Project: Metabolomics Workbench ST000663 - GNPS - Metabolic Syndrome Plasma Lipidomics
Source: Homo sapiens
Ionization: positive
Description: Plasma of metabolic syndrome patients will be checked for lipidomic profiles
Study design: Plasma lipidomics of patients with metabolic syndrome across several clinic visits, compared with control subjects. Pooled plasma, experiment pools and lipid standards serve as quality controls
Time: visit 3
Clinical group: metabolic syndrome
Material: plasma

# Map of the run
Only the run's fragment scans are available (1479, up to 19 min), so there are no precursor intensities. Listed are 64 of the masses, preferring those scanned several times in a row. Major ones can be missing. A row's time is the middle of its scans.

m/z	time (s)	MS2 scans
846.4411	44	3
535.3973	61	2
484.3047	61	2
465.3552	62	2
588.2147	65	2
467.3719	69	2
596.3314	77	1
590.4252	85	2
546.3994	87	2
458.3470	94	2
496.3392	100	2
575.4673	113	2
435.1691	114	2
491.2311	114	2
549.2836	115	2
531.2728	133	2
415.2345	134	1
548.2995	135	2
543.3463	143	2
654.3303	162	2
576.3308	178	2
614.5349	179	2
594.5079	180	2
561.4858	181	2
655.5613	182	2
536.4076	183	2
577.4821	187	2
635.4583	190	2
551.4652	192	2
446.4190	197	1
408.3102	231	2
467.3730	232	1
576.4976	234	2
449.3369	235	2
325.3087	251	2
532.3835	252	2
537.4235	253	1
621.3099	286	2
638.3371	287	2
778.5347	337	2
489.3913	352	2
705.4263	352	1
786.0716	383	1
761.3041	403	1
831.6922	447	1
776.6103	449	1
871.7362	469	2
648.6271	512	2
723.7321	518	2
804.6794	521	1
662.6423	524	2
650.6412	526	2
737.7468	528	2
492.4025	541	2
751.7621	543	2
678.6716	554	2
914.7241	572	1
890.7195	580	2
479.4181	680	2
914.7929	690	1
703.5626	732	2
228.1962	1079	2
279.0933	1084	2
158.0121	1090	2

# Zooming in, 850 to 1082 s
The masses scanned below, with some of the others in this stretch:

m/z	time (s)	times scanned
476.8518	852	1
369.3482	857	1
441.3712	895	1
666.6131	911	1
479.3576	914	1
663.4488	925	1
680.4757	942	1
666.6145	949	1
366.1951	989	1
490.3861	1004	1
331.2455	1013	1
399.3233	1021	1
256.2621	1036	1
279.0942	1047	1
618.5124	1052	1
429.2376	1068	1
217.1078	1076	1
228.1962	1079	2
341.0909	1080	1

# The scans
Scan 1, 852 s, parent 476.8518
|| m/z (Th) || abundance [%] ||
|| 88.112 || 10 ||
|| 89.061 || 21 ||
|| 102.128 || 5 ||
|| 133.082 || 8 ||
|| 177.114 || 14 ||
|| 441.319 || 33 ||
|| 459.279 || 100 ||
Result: By mass alone: 102.128 C6H16N+, 88.112 C5H14N+.

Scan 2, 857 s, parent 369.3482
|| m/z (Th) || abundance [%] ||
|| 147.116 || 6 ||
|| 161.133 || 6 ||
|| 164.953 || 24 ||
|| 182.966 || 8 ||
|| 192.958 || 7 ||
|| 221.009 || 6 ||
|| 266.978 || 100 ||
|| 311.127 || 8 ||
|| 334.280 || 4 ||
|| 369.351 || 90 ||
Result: Ion formula probably C27H45+. The call may need more than this one scan.

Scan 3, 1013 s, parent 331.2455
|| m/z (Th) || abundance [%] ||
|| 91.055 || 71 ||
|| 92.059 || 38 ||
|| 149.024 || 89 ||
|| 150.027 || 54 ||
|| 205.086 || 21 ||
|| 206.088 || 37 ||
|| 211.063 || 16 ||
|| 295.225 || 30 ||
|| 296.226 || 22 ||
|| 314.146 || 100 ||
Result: Losses from the precursor: 2 H2O to 295.225. By mass alone: 91.055 C7H7+.

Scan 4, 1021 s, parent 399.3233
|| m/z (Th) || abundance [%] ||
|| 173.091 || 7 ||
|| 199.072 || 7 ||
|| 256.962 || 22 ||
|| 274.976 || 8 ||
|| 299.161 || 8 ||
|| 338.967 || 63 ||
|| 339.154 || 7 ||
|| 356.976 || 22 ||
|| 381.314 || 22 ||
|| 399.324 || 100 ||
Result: Losses from the precursor: H2O to 381.314. By mass alone: 173.091 C7H13N2O3+.

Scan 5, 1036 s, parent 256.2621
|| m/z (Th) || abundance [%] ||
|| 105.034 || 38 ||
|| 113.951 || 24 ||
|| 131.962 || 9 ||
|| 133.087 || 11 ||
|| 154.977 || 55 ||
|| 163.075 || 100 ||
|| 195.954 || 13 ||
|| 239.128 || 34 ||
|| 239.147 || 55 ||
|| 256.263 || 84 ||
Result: Ion formula probably C16H34NO+. The call may need more than this one scan. Much of the strong signal is not assigned to this ion.

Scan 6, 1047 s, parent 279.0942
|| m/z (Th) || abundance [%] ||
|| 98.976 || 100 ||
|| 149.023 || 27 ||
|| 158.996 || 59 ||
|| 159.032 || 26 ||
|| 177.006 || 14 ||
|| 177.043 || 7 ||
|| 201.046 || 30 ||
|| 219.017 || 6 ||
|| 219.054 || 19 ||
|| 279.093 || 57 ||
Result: The ion is C18H16OP+. Much of the strong signal is not assigned to this ion.

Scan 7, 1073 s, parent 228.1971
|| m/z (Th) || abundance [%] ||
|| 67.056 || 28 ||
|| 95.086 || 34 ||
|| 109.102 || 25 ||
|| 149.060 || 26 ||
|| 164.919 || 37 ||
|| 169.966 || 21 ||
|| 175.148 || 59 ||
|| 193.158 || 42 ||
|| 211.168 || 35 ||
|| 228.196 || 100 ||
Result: By mass alone: 109.102 C8H13+, 95.086 C7H11+.

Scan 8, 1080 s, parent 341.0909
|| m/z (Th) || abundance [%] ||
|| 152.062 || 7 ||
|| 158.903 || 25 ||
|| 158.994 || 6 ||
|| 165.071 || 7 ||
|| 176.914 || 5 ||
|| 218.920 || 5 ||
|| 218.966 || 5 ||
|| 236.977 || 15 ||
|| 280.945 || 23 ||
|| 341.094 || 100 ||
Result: Ion formula probably C19H18O4P+.

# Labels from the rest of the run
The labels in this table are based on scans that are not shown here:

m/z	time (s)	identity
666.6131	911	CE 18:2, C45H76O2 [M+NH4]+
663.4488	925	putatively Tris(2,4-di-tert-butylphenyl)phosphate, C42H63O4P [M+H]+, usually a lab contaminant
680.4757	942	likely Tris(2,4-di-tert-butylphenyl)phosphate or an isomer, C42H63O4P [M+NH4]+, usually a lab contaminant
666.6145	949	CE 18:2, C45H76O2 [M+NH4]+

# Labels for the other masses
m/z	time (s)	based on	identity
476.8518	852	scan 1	no label
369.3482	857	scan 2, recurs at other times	tentatively C27H45+ (perhaps background, or a peak's tail)
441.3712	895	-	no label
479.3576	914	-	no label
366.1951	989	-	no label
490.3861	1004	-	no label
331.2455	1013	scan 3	no label
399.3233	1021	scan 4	no label
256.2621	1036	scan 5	tentatively C16H34NO+ (the spectrum may be mixed)
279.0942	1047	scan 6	probably C18H16OP+ (the spectrum may be mixed)
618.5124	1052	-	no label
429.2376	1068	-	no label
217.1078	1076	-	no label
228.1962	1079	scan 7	no label
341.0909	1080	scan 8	tentatively C19H18O4P+